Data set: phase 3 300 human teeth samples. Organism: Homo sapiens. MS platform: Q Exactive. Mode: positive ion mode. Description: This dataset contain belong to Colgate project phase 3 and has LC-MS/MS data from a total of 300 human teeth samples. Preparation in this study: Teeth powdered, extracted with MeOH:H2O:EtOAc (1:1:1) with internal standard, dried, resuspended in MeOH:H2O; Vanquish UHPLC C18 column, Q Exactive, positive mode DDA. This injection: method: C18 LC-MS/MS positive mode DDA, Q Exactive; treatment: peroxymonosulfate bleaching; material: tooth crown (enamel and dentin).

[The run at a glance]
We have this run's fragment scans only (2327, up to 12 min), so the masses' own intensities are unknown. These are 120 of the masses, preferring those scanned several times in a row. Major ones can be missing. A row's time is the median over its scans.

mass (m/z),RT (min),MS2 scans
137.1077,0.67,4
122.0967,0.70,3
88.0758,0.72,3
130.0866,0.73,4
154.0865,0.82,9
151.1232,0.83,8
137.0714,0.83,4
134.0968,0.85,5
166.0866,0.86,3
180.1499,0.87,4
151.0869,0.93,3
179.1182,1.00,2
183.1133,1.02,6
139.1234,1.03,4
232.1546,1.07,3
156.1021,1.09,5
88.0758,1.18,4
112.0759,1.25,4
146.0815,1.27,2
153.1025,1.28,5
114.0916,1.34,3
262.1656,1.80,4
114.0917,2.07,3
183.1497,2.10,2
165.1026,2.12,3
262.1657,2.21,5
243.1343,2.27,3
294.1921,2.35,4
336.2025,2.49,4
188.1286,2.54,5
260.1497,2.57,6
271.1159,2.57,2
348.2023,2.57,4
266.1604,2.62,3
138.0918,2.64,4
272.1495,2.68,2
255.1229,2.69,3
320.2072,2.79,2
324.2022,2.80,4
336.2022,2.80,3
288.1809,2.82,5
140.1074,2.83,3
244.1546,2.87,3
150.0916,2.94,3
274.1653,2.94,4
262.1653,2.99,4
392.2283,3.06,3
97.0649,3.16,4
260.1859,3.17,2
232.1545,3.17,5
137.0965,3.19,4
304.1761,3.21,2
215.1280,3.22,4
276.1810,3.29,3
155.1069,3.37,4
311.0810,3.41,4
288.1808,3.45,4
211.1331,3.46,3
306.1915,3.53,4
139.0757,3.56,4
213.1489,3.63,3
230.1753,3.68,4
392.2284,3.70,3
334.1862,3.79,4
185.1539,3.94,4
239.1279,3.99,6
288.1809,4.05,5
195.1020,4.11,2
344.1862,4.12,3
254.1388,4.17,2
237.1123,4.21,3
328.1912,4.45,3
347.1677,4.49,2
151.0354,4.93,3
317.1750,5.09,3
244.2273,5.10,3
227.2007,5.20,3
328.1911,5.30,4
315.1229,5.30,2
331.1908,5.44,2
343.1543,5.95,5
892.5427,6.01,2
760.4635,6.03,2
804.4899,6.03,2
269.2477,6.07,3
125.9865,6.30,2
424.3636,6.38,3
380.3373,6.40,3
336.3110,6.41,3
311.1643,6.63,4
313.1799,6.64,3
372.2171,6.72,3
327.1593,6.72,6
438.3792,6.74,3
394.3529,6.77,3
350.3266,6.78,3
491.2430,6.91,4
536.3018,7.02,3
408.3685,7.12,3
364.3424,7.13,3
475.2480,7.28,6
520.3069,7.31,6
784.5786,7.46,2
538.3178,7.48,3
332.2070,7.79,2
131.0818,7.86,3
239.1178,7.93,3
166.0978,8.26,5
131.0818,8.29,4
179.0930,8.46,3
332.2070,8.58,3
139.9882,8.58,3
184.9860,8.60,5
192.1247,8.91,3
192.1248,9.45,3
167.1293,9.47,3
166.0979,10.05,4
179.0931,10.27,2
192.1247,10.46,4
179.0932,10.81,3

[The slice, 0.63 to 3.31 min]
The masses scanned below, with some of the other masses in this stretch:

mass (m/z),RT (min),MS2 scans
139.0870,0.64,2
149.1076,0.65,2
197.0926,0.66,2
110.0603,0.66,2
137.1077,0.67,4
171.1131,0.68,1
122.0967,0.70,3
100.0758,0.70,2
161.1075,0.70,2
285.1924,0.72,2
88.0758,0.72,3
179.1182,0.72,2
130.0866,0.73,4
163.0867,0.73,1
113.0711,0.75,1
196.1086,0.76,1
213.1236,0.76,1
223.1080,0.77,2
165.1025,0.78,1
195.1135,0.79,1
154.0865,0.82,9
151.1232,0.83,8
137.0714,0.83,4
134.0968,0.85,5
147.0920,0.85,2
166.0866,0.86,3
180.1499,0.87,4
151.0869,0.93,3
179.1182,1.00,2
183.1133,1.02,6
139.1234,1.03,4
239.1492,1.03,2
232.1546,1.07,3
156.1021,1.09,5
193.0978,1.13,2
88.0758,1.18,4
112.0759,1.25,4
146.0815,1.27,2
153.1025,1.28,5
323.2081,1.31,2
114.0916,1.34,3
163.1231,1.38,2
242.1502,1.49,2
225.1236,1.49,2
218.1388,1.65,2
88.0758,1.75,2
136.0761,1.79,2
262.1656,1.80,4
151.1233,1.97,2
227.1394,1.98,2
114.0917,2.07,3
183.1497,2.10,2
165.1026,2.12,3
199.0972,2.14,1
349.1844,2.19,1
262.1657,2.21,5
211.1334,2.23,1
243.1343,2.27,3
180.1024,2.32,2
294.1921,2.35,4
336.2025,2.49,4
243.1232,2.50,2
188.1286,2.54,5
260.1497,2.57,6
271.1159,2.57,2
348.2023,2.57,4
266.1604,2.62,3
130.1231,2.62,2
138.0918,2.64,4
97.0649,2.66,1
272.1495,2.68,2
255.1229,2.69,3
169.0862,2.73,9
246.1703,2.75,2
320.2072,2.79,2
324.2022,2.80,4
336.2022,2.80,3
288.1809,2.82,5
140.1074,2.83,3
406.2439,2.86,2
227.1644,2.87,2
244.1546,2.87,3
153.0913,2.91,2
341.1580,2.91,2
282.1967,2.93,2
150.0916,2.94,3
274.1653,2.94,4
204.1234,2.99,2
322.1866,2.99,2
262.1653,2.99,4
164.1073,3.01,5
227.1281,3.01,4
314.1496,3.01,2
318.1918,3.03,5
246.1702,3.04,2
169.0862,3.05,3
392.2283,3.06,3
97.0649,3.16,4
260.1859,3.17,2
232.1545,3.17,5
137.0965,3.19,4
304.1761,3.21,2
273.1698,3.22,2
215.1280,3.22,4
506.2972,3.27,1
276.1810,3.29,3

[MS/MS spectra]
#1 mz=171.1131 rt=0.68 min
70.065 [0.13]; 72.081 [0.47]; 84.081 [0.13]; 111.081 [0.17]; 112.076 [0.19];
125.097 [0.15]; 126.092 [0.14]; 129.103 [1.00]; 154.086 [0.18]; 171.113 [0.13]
Ion formula C8H15N2O2+; adduct and structure open.
Assigned peaks:
70.065: C4H8N+
72.081: C4H10N+ (loss of C4H5NO2)
84.081: C5H10N+ (loss of C3H5NO2)
111.081: C7H11O+ (loss of CH4N2O)
112.076: C6H10NO+ (loss of C2H5NO)
126.092: C7H12NO+ (loss of CH3NO)
129.103: C6H13N2O+ (loss of C2H2O)
154.086: C8H12NO2+ (loss of NH3)
171.113: C8H15N2O2+ precursor

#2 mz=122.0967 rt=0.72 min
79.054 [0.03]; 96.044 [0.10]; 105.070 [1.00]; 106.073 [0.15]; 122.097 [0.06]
Ion formula C8H12N+; adduct and structure open. Class: Benzene and substituted derivatives.
Assigned peaks:
105.070: C8H9+ (loss of NH3)
122.097: C8H12N+ precursor

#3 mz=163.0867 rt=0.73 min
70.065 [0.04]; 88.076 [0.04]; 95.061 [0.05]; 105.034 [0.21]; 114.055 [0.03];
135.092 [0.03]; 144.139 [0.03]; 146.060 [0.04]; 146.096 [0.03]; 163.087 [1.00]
Ion formula C9H11N2O+; adduct and structure open.
Assigned peaks:
70.065: C4H8N+ (loss of C5H3NO)
95.061: C5H7N2+ (loss of C4H4O)
105.034: C7H5O+ (loss of C2H6N2)
135.092: C8H11N2+ (loss of CO)
146.060: C9H8NO+ (loss of NH3)
163.087: C9H11N2O+ precursor

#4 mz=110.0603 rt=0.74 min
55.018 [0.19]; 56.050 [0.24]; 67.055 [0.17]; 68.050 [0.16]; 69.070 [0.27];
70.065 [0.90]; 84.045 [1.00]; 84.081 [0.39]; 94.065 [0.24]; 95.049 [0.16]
Ion formula C6H8NO+; adduct and structure open.
Assigned peaks:
55.018: C3H3O+ (loss of C3H5N)
56.050: C3H6N+ (loss of C3H2O)
67.055: C5H7+ (loss of HNCO)
68.050: C4H6N+ (loss of C2H2O)
84.045: C4H6NO+ (loss of C2H2)

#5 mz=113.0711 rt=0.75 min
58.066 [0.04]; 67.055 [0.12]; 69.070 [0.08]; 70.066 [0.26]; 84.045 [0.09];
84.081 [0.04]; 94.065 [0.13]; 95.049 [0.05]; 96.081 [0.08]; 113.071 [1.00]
Ion formula C5H9N2O+; adduct and structure open.
Assigned peaks:
58.066: C3H8N+ (loss of C2HNO)
70.066: C4H8N+ (loss of HNCO)
84.045: C4H6NO+ (loss of CH3N)
113.071: C5H9N2O+ precursor
Possible structures for C5H8N2O [M+H]+ (probability):
0.17 4-methyl-5,6-dihydro-1H-pyrimidin-2-one, CC1=NC(=O)NCC1
0.83 other

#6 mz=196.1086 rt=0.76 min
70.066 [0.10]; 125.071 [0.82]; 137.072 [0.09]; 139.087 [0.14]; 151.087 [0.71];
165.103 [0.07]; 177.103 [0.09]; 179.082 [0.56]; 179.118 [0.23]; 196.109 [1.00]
Best ion formula, uncertain: C9H14N3O2+.
Assigned peaks:
70.066: C4H8N+
125.071: C6H9N2O+ (loss of C3H5NO)
137.072: C7H9N2O+ (loss of C2H5NO)
139.087: C7H11N2O+ (loss of C2H3NO)
151.087: C8H11N2O+ (loss of CH3NO)
179.082: C9H11N2O2+ (loss of NH3)
196.109: C9H14N3O2+ precursor

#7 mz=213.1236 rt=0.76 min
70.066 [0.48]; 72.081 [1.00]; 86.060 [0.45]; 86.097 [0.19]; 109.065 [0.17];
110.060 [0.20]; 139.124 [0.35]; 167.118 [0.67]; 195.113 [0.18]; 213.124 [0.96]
Ion C10H17N2O3+, likely [M+H]+ of C10H16N2O3; structure open. Class: Carboxylic acids and derivatives.
Assigned peaks:
70.066: C4H8N+
72.081: C4H10N+
86.060: C4H8NO+
86.097: C5H12N+
109.065: C7H9O+
110.060: C6H8NO+
139.124: C8H15N2+ (loss of C2H2O3)
167.118: C9H15N2O+ (loss of CH2O2)
195.113: C10H15N2O2+ (loss of H2O)
213.124: C10H17N2O3+ precursor

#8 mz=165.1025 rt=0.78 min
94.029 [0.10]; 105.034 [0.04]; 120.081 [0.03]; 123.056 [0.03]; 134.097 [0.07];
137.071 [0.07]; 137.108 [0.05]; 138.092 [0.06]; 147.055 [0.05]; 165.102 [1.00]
Ion formula C9H13N2O+; adduct and structure open.
Assigned peaks:
94.029: C5H4NO+ (loss of C4H9N)
105.034: C7H5O+ (loss of C2H8N2)
120.081: C8H10N+ (loss of CH3NO)
123.056: C6H7N2O+ (loss of C3H6)
137.071: C7H9N2O+ (loss of C2H4)
137.108: C8H13N2+ (loss of CO)
138.092: C8H12NO+ (loss of HCN)
165.102: C9H13N2O+ precursor

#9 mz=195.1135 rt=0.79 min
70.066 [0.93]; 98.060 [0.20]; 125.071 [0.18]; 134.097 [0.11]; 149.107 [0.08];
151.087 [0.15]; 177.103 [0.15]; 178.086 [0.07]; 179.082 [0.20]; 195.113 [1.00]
Appears at about the same time as scan 7, and together they fit one molecule, C10H16N2O3, as [M+H]+ there and [M+H-H2O]+ here. That would make the ion C10H15N2O2+.
Assigned peaks:
70.066: C4H8N+
98.060: C5H8NO+ (loss of C5H7NO)
125.071: C6H9N2O+ (loss of C4H6O)
134.097: C9H12N+ (loss of CH3NO2)
149.107: C9H13N2+ (loss of CH2O2)
151.087: C8H11N2O+ (loss of C2H4O)
177.103: C10H13N2O+ (loss of H2O)
178.086: C10H12NO2+ (loss of NH3)
179.082: C9H11N2O2+ (loss of CH4)
195.113: C10H15N2O2+ precursor

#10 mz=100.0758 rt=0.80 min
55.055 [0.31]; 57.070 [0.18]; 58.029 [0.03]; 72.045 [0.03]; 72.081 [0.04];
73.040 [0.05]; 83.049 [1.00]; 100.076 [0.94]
Ion formula C5H10NO+; adduct and structure open.
Assigned peaks:
55.055: C4H7+ (loss of CH3NO)
57.070: C4H9+ (loss of HNCO)
72.081: C4H10N+ (loss of CO)
83.049: C5H7O+ (loss of NH3)
100.076: C5H10NO+ precursor

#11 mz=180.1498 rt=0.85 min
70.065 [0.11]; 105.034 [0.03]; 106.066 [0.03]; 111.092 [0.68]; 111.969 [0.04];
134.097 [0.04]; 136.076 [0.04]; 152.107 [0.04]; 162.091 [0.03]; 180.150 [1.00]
Ion formula C10H18N3+; adduct and structure open.
Assigned peaks:
70.065: C4H8N+
106.066: C7H8N+ (loss of C3H10N2)
111.092: C6H11N2+ (loss of C4H7N)
134.097: C9H12N+ (loss of CH6N2)
180.150: C10H18N3+ precursor

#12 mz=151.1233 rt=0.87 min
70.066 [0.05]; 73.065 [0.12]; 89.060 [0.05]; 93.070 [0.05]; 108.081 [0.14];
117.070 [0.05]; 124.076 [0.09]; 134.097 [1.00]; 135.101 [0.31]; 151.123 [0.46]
Ion formula C9H15N2+; adduct and structure open.
Assigned peaks:
70.066: C4H8N+ (loss of C5H7N)
93.070: C7H9+ (loss of C2H6N2)
108.081: C7H10N+ (loss of C2H5N)
134.097: C9H12N+ (loss of NH3)
151.123: C9H15N2+ precursor

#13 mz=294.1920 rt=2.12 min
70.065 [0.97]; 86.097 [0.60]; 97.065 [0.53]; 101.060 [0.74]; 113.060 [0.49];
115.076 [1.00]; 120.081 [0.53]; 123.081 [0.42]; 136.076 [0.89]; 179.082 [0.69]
By mass alone: 115.076 C6H11O2+, 101.060 C5H9O2+, 86.097 C5H12N+, 70.065 C4H8N+. Tentative formulas, best first: C13H28NO6+ 0.09.

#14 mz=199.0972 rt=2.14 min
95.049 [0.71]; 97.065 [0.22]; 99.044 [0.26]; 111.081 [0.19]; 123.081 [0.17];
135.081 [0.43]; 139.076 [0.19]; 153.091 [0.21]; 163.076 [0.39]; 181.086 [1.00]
Ion C10H15O4+, likely [M+H]+ of C10H14O4; structure open.
Assigned peaks:
95.049: C6H7O+
97.065: C6H9O+
99.044: C5H7O2+
111.081: C7H11O+ (loss of C3H4O3)
123.081: C8H11O+ (loss of C2H4O3)
135.081: C9H11O+ (loss of CH2O2 + H2O)
139.076: C8H11O2+ (loss of C2H4O2)
153.091: C9H13O2+ (loss of CH2O2)
163.076: C10H11O2+ (loss of 2 H2O)
181.086: C10H13O3+ (loss of H2O)

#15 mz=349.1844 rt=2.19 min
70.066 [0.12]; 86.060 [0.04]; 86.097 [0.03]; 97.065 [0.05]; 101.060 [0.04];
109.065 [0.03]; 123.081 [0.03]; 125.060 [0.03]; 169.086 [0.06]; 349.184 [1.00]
By mass alone: 169.086 C9H13O3+, 125.060 C7H9O2+, 123.081 C8H11O+, 109.065 C7H9O+, 101.060 C5H9O2+, 97.065 C6H9O+, 86.097 C5H12N+, 86.060 C4H8NO+, 70.066 C4H8N+.

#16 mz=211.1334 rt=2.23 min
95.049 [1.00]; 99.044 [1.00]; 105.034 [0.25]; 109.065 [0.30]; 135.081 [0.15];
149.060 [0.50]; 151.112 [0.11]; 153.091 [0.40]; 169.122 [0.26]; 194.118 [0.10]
Ion C12H19O3+, likely [M+H]+ of C12H18O3; structure open.
Assigned peaks:
95.049: C6H7O+
99.044: C5H7O2+
105.034: C7H5O+
109.065: C7H9O+
135.081: C9H11O+ (loss of C3H8O2)
149.060: C9H9O2+
151.112: C10H15O+ (loss of C2H4O2)
153.091: C9H13O2+ (loss of C3H6O)
169.122: C10H17O2+ (loss of C2H2O)

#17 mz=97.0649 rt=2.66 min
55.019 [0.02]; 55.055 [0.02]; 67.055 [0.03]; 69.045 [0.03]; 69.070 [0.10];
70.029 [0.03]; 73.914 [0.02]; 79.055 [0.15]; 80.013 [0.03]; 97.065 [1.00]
Ion C6H9O+, likely [M+H]+ of C6H8O; structure open.
Assigned peaks:
55.019: C3H3O+ (loss of C3H6)
55.055: C4H7+ (loss of C2H2O)
67.055: C5H7+ (loss of CH2O)
69.070: C5H9+ (loss of CO)
79.055: C6H7+ (loss of H2O)
97.065: C6H9O+ precursor
Possible structures for C6H8O [M+H]+ (probability):
0.13 2-cyclohexen-1-one, O=C1C=CCCC1
0.11 3-methyl-2-cyclopenten-1-one, CC1=CC(=O)CC1
0.06 CC1=CCCC1=O
0.70 other

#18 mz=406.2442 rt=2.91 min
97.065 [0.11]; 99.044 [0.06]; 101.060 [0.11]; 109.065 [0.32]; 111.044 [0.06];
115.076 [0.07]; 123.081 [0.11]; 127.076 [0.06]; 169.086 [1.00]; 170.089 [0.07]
Ion C19H36NO8+, likely [M+NH4]+ of C19H32O8; structure open.
Assigned peaks:
97.065: C6H9O+
99.044: C5H7O2+
101.060: C5H9O2+
109.065: C7H9O+
111.044: C6H7O2+
115.076: C6H11O2+
123.081: C8H11O+
127.076: C7H11O2+
169.086: C9H13O3+

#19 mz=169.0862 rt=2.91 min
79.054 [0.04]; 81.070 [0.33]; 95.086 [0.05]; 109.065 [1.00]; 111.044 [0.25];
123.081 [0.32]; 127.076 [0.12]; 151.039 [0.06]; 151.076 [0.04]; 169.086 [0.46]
Ion formula C9H13O3+; adduct and structure open.
Assigned peaks:
81.070: C6H9+ (loss of C3H4O3)
95.086: C7H11+ (loss of C2H2O3)
109.065: C7H9O+ (loss of C2H4O2)
111.044: C6H7O2+ (loss of C3H6O)
123.081: C8H11O+ (loss of CH2O2)
127.076: C7H11O2+ (loss of C2H2O)
169.086: C9H13O3+ precursor

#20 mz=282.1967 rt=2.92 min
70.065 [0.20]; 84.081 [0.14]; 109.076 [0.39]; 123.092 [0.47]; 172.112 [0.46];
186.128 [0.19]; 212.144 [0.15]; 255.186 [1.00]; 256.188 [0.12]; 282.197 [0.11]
Ion formula C18H24N3+; adduct and structure open.
Assigned peaks:
70.065: C4H8N+
84.081: C5H10N+
109.076: C6H9N2+
123.092: C7H11N2+
172.112: C12H14N+
186.128: C13H16N+ (loss of C5H8N2)
212.144: C15H18N+ (loss of C3H6N2)
255.186: C17H23N2+ (loss of HCN)
282.197: C18H24N3+ precursor

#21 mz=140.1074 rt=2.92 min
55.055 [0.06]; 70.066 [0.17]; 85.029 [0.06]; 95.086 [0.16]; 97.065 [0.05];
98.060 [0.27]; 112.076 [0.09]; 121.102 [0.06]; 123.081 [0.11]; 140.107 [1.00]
Ion formula C8H14NO+; adduct and structure open.
Assigned peaks:
55.055: C4H7+ (loss of C4H7NO)
70.066: C4H8N+ (loss of C4H6O)
95.086: C7H11+ (loss of CH3NO)
97.065: C6H9O+ (loss of C2H5N)
98.060: C5H8NO+ (loss of C3H6)
112.076: C6H10NO+ (loss of C2H4)
123.081: C8H11O+ (loss of NH3)
140.107: C8H14NO+ precursor

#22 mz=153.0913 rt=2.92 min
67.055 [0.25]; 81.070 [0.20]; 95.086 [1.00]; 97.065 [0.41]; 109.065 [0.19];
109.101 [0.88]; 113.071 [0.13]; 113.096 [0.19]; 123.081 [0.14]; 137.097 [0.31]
Ion formula C9H13O2+; adduct and structure open.
Assigned peaks:
67.055: C5H7+ (loss of C4H6O2)
81.070: C6H9+ (loss of C3H4O2)
95.086: C7H11+ (loss of C2H2O2)
97.065: C6H9O+ (loss of C3H4O)
109.065: C7H9O+ (loss of C2H4O)
109.101: C8H13+ (loss of CO2)
123.081: C8H11O+ (loss of CH2O)

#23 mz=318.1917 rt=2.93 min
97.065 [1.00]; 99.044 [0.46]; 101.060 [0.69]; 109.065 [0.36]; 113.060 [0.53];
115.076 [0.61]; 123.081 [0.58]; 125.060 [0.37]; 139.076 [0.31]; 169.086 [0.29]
Best ion formula, uncertain: C15H28NO6+.
Assigned peaks:
97.065: C6H9O+
99.044: C5H7O2+
101.060: C5H9O2+
109.065: C7H9O+
113.060: C6H9O2+
115.076: C6H11O2+
123.081: C8H11O+
125.060: C7H9O2+
139.076: C8H11O2+
169.086: C9H13O3+

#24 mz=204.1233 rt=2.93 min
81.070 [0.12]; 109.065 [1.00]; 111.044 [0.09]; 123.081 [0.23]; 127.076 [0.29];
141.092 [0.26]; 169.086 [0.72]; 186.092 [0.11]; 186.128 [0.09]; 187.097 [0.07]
Ion formula C9H18NO4+; adduct and structure open. Class: Lactones.
Assigned peaks:
81.070: C6H9+
109.065: C7H9O+
111.044: C6H7O2+
123.081: C8H11O+
127.076: C7H11O2+ (loss of C2H7NO2)
141.092: C8H13O2+ (loss of CH5NO2)
169.086: C9H13O3+ (loss of H2O + NH3)
187.097: C9H15O4+ (loss of NH3)

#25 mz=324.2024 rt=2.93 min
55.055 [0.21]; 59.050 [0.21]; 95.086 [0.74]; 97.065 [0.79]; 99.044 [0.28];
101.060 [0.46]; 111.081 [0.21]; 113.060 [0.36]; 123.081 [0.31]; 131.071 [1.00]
Ion C14H30NO7+, likely [M+NH4]+ of C14H26O7; structure open.
Assigned peaks:
55.055: C4H7+
59.050: C3H7O+
95.086: C7H11+
97.065: C6H9O+
99.044: C5H7O2+
101.060: C5H9O2+
111.081: C7H11O+
113.060: C6H9O2+
123.081: C8H11O+
131.071: C6H11O3+

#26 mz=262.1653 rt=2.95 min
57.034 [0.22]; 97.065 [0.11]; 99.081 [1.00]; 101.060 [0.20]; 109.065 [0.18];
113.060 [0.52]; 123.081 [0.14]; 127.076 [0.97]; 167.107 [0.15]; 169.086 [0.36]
Ion C12H24NO5+, likely [M+NH4]+ of C12H20O5; structure open.
Assigned peaks:
57.034: C3H5O+
97.065: C6H9O+
99.081: C6H11O+
101.060: C5H9O2+
109.065: C7H9O+
113.060: C6H9O2+
123.081: C8H11O+
127.076: C7H11O2+
167.107: C10H15O2+
169.086: C9H13O3+

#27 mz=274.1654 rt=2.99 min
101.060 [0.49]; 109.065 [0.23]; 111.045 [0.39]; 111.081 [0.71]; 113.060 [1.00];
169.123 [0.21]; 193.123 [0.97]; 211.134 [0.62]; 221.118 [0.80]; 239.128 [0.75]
Ion formula C13H24NO5+; adduct and structure open.
Assigned peaks:
101.060: C5H9O2+
109.065: C7H9O+
111.045: C6H7O2+
111.081: C7H11O+
113.060: C6H9O2+
169.123: C10H17O2+
193.123: C12H17O2+
211.134: C12H19O3+ (loss of CH5NO2)
221.118: C13H17O3+ (loss of 2 H2O + NH3)
239.128: C13H19O4+ (loss of H2O + NH3)

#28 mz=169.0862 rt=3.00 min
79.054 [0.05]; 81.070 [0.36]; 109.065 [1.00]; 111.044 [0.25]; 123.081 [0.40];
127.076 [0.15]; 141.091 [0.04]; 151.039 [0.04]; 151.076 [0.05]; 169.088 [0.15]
Ion formula C9H13O3+; adduct and structure open.
Assigned peaks:
79.054: C6H7+ (loss of C3H6O3)
81.070: C6H9+ (loss of C3H4O3)
109.065: C7H9O+ (loss of C2H4O2)
111.044: C6H7O2+ (loss of C3H6O)
123.081: C8H11O+ (loss of CH2O2)
127.076: C7H11O2+ (loss of C2H2O)
151.076: C9H11O2+ (loss of H2O)
169.088: C9H13O3+ precursor

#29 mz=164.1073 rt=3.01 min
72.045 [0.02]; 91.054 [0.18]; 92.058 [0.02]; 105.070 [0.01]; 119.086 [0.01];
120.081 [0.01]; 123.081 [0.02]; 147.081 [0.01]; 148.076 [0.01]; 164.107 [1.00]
Ion formula C10H14NO+; adduct and structure open.
Assigned peaks:
72.045: C3H6NO+ (loss of C7H8)
91.054: C7H7+ (loss of C3H7NO)
105.070: C8H9+ (loss of C2H5NO)
119.086: C9H11+ (loss of CH3NO)
123.081: C8H11O+ (loss of C2H3N)
147.081: C10H11O+ (loss of NH3)
148.076: C9H10NO+ (loss of CH4)
164.107: C10H14NO+ precursor

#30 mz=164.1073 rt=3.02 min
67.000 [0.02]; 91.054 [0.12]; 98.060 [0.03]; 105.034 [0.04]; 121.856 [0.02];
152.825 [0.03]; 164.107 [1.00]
Ion C10H14NO+, likely [M+H]+ of C10H13NO; structure open.
Assigned peaks:
91.054: C7H7+ (loss of C3H7NO)
98.060: C5H8NO+ (loss of C5H6)
105.034: C7H5O+ (loss of C3H9N)
164.107: C10H14NO+ precursor
Possible structures for C10H13NO [M+H]+ (probability):
0.10 N-Ethylphenylacetamide, CCNC(=O)Cc1ccccc1
0.07 Formetorex, CC(Cc1ccccc1)NC=O
0.04 2-(benzylamino)propanal, CC(C=O)NCc1ccccc1
0.04 N,N-Dimethyl-2-phenylacetamide, CN(C)C(=O)Cc1ccccc1
0.75 other

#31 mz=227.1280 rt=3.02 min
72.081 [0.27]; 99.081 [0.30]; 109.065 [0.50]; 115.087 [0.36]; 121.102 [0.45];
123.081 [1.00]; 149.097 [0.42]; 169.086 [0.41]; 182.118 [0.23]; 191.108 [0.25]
Precursor ion composition C12H19O4+; no structure assigned.
Assigned peaks:
99.081: C6H11O+
109.065: C7H9O+
121.102: C9H13+
123.081: C8H11O+
149.097: C10H13O+ (loss of C2H6O3)
169.086: C9H13O3+ (loss of C3H6O)
191.108: C12H15O2+ (loss of 2 H2O)

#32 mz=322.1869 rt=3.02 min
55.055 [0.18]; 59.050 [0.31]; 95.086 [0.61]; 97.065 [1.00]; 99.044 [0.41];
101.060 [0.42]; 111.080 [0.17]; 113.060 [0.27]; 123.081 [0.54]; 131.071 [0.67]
Ion C14H28NO7+, likely [M+NH4]+ of C14H24O7; structure open.
Assigned peaks:
55.055: C4H7+
59.050: C3H7O+
95.086: C7H11+
97.065: C6H9O+
99.044: C5H7O2+
101.060: C5H9O2+
111.080: C7H11O+
113.060: C6H9O2+
123.081: C8H11O+
131.071: C6H11O3+

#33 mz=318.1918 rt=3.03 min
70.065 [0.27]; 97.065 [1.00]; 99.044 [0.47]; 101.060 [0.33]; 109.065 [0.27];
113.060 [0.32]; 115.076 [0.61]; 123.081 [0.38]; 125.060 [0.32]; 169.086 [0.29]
Ion formula C15H28NO6+; adduct and structure open.
Assigned peaks:
97.065: C6H9O+
99.044: C5H7O2+
101.060: C5H9O2+
109.065: C7H9O+
113.060: C6H9O2+
115.076: C6H11O2+
123.081: C8H11O+
125.060: C7H9O2+
169.086: C9H13O3+

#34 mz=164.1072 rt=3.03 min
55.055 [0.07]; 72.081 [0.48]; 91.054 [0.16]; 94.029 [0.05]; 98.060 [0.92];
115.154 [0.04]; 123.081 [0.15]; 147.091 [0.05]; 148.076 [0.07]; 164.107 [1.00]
Ion formula C10H14NO+; adduct and structure open.
Assigned peaks:
55.055: C4H7+
72.081: C4H10N+ (loss of C6H4O)
91.054: C7H7+ (loss of C3H7NO)
94.029: C5H4NO+ (loss of C5H10)
98.060: C5H8NO+ (loss of C5H6)
123.081: C8H11O+ (loss of C2H3N)
148.076: C9H10NO+ (loss of CH4)
164.107: C10H14NO+ precursor

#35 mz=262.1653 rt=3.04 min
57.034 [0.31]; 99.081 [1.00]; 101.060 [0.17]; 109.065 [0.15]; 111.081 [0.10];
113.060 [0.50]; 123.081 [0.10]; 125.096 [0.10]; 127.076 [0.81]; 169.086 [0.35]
Ion C12H24NO5+, likely [M+NH4]+ of C12H20O5; structure open.
Assigned peaks:
57.034: C3H5O+
99.081: C6H11O+
101.060: C5H9O2+
109.065: C7H9O+
111.081: C7H11O+
113.060: C6H9O2+
123.081: C8H11O+
125.096: C8H13O+
127.076: C7H11O2+
169.086: C9H13O3+

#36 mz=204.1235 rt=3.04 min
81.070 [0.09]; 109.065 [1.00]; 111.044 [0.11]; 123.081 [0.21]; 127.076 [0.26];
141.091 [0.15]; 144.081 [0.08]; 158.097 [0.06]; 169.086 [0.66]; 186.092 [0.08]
Ion C9H18NO4+, likely [M+NH4]+ of C9H14O4; structure open. Class: Lactones.
Assigned peaks:
81.070: C6H9+
109.065: C7H9O+
111.044: C6H7O2+
123.081: C8H11O+
127.076: C7H11O2+ (loss of C2H7NO2)
141.091: C8H13O2+ (loss of CH5NO2)
169.086: C9H13O3+ (loss of H2O + NH3)
Possible structures for C9H14O4 [M+NH4]+ (probability):
0.06 3-(2,2-dimethyl-5-oxooxolan-3-yl)propanoic acid, CC1(C)OC(=O)CC1CCC(=O)O
0.04 3-hydroxy-5,5-dimethyl-3-(2-oxopropyl)oxolan-2-one, CC(=O)CC1(O)CC(C)(C)OC1=O
0.90 other

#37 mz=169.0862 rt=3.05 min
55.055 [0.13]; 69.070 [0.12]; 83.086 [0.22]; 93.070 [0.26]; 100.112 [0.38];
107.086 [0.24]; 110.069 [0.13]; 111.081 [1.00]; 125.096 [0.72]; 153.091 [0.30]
Ion formula C9H13O3+; adduct and structure open.
Assigned peaks:
55.055: C4H7+
69.070: C5H9+
83.086: C6H11+ (loss of C3H2O3)
93.070: C7H9+ (loss of C2H4O3)
107.086: C8H11+ (loss of CH2O3)
111.081: C7H11O+ (loss of C2H2O2)
125.096: C8H13O+ (loss of CO2)

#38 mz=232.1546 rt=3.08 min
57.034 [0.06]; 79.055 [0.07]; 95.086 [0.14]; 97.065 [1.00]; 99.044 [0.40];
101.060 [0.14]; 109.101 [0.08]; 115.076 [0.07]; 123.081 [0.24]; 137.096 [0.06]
Ion formula C11H22NO4+; adduct and structure open.
Assigned peaks:
57.034: C3H5O+
79.055: C6H7+
95.086: C7H11+
97.065: C6H9O+
99.044: C5H7O2+
101.060: C5H9O2+
109.101: C8H13+
115.076: C6H11O2+
123.081: C8H11O+
137.096: C9H13O+

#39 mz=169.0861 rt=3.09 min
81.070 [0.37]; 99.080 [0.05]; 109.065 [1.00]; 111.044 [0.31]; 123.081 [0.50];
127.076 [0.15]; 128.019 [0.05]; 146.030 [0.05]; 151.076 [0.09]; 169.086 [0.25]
Ion formula C9H13O3+; adduct and structure open.
Assigned peaks:
81.070: C6H9+ (loss of C3H4O3)
99.080: C6H11O+ (loss of C3H2O2)
109.065: C7H9O+ (loss of C2H4O2)
111.044: C6H7O2+ (loss of C3H6O)
123.081: C8H11O+ (loss of CH2O2)
127.076: C7H11O2+ (loss of C2H2O)
151.076: C9H11O2+ (loss of H2O)
169.086: C9H13O3+ precursor

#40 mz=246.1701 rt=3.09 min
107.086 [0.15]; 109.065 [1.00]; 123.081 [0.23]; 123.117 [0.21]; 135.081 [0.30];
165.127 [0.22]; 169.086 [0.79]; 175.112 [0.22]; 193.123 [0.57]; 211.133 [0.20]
Ion formula C12H24NO4+; adduct and structure open.
Assigned peaks:
107.086: C8H11+
109.065: C7H9O+
123.081: C8H11O+
123.117: C9H15+
135.081: C9H11O+
165.127: C11H17O+
169.086: C9H13O3+
175.112: C12H15O+
193.123: C12H17O2+ (loss of 2 H2O + NH3)
211.133: C12H19O3+ (loss of H2O + NH3)

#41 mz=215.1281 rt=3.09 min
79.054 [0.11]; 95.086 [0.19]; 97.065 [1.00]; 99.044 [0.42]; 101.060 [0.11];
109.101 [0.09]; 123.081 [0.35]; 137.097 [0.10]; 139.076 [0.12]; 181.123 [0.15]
Ion formula C11H19O4+; adduct and structure open.
Assigned peaks:
79.054: C6H7+
95.086: C7H11+
97.065: C6H9O+
99.044: C5H7O2+
101.060: C5H9O2+
109.101: C8H13+
123.081: C8H11O+ (loss of C3H8O3)
137.097: C9H13O+ (loss of C2H6O3)
139.076: C8H11O2+ (loss of C3H8O2)

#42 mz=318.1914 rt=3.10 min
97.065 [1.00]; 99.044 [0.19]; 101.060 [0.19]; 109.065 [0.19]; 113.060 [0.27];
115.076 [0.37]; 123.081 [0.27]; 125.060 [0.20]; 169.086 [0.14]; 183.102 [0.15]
Ion formula C15H28NO6+; adduct and structure open.
Assigned peaks:
97.065: C6H9O+
99.044: C5H7O2+
101.060: C5H9O2+
109.065: C7H9O+
113.060: C6H9O2+
115.076: C6H11O2+
123.081: C8H11O+
125.060: C7H9O2+
169.086: C9H13O3+
183.102: C10H15O3+

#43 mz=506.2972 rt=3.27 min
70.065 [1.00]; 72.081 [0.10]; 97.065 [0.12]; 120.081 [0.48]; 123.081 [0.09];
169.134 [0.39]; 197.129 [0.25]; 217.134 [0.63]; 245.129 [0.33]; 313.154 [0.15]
Best ion formula, uncertain: C25H40N5O6+.
Assigned peaks:
70.065: C4H8N+
72.081: C4H10N+
97.065: C6H9O+
120.081: C8H10N+
123.081: C8H11O+
169.134: C9H17N2O+
197.129: C10H17N2O2+
217.134: C13H17N2O+
245.129: C14H17N2O2+
313.154: C16H19N5O2+•

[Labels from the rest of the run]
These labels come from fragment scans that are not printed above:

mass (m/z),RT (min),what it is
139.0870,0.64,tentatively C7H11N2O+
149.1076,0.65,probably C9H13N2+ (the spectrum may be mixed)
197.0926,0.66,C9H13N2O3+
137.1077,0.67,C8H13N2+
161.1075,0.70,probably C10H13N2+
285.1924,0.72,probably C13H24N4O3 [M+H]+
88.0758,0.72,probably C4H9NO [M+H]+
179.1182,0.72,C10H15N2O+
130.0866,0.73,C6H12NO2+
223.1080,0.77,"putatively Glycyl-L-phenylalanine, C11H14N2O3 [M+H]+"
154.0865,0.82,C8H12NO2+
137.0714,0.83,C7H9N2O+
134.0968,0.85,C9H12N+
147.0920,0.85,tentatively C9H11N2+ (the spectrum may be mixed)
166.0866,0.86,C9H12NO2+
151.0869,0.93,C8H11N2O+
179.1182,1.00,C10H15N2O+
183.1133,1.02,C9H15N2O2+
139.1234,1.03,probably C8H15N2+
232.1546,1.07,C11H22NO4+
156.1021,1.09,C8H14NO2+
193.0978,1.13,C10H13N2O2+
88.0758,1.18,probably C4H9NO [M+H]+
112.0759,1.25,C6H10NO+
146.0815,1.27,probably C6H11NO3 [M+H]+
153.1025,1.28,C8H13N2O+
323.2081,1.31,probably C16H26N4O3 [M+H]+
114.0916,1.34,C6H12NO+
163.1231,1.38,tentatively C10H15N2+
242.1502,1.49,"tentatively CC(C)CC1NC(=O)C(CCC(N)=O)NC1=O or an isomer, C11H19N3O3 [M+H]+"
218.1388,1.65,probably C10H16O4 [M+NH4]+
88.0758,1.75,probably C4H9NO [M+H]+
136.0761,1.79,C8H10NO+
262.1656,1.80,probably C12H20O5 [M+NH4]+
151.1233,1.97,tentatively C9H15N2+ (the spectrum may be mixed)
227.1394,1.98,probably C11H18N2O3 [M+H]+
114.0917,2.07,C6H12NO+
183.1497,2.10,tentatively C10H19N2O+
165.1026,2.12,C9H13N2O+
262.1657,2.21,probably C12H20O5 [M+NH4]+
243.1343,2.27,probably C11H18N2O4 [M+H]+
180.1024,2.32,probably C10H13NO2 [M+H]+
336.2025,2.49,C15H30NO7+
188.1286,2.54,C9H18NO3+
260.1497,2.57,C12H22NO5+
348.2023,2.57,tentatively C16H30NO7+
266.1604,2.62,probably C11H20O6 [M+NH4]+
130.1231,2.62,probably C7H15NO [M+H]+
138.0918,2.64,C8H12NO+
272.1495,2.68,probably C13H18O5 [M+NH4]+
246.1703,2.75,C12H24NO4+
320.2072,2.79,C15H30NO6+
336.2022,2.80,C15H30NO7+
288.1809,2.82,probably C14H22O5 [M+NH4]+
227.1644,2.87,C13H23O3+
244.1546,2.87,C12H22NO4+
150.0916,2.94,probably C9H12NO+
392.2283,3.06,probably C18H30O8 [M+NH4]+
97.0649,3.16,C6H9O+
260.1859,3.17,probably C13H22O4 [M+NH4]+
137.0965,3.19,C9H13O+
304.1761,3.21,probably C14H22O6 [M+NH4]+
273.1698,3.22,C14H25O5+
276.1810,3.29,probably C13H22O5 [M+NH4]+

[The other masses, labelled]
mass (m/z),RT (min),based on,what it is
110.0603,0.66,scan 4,C6H8NO+
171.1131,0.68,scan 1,C8H15N2O2+
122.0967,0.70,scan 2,C8H12N+
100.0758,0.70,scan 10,C5H10NO+
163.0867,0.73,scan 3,C9H11N2O+
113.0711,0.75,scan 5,C5H9N2O+
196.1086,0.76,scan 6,tentatively C9H14N3O2+
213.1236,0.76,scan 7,probably C10H16N2O3 [M+H]+
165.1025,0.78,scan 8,C9H13N2O+
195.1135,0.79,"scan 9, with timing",probably [M+H-H2O]+ of the molecule that gives 213.1236 (C10H16N2O3)
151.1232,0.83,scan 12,C9H15N2+
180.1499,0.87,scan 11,C10H18N3+
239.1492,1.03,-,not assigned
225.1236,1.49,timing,probably [M+H-NH3]+ of the molecule that gives 242.1502 (tentatively CC(C)CC1NC(=O)C(CCC(N)=O)NC1=O or an isomer)
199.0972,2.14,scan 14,probably C10H14O4 [M+H]+
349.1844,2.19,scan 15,not assigned
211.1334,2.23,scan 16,probably C12H18O3 [M+H]+
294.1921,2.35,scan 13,not assigned
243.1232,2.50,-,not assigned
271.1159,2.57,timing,probably [M+Na]+ of the molecule that gives 266.1604 (C11H20O6)
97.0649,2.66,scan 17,probably C6H8O [M+H]+
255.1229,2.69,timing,probably [M+H]+ of the molecule that gives 272.1495 (C13H18O5)
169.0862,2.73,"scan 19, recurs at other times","C9H13O3+ (perhaps background, or a peak's tail)"
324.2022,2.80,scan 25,probably C14H26O7 [M+NH4]+
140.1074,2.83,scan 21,C8H14NO+
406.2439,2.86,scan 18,probably C19H32O8 [M+NH4]+
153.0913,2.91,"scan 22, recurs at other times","C9H13O2+ (perhaps background, or a peak's tail)"
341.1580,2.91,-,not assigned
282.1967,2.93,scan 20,C18H24N3+
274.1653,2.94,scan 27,C13H24NO5+
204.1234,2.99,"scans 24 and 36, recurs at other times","probably C9H14O4 [M+NH4]+ (perhaps background, or a peak's tail)"
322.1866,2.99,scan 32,probably C14H24O7 [M+NH4]+
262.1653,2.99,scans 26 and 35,probably C12H20O5 [M+NH4]+
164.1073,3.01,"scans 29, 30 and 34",probably C10H13NO [M+H]+
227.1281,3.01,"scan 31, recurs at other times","C12H19O4+ (perhaps background, or a peak's tail)"
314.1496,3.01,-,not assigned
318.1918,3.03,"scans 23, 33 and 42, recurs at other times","tentatively C15H28NO6+ (perhaps background, or a peak's tail)"
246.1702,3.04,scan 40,C12H24NO4+
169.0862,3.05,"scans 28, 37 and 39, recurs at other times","C9H13O3+ (perhaps background, or a peak's tail)"
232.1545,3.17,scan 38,C11H22NO4+
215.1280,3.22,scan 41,C11H19O4+
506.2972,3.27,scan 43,tentatively C25H40N5O6+

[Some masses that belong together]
- At 0.76 min, 2 masses probably come from one molecule, C10H16N2O3: 213.1236 [M+H]+ and 195.1135 [M+H-H2O]+.
- At 1.49 min, 2 masses probably come from one molecule, tentatively CC(C)CC1NC(=O)C(CCC(N)=O)NC1=O or an isomer (C11H19N3O3): 242.1502 [M+H]+ and 225.1236 [M+H-NH3]+.
- At 2.62 min, 2 masses probably come from one molecule, C11H20O6: 266.1604 [M+NH4]+ and 271.1159 [M+Na]+.
- At 2.68 min, 2 masses probably come from one molecule, C13H18O5: 272.1495 [M+NH4]+ and 255.1229 [M+H]+.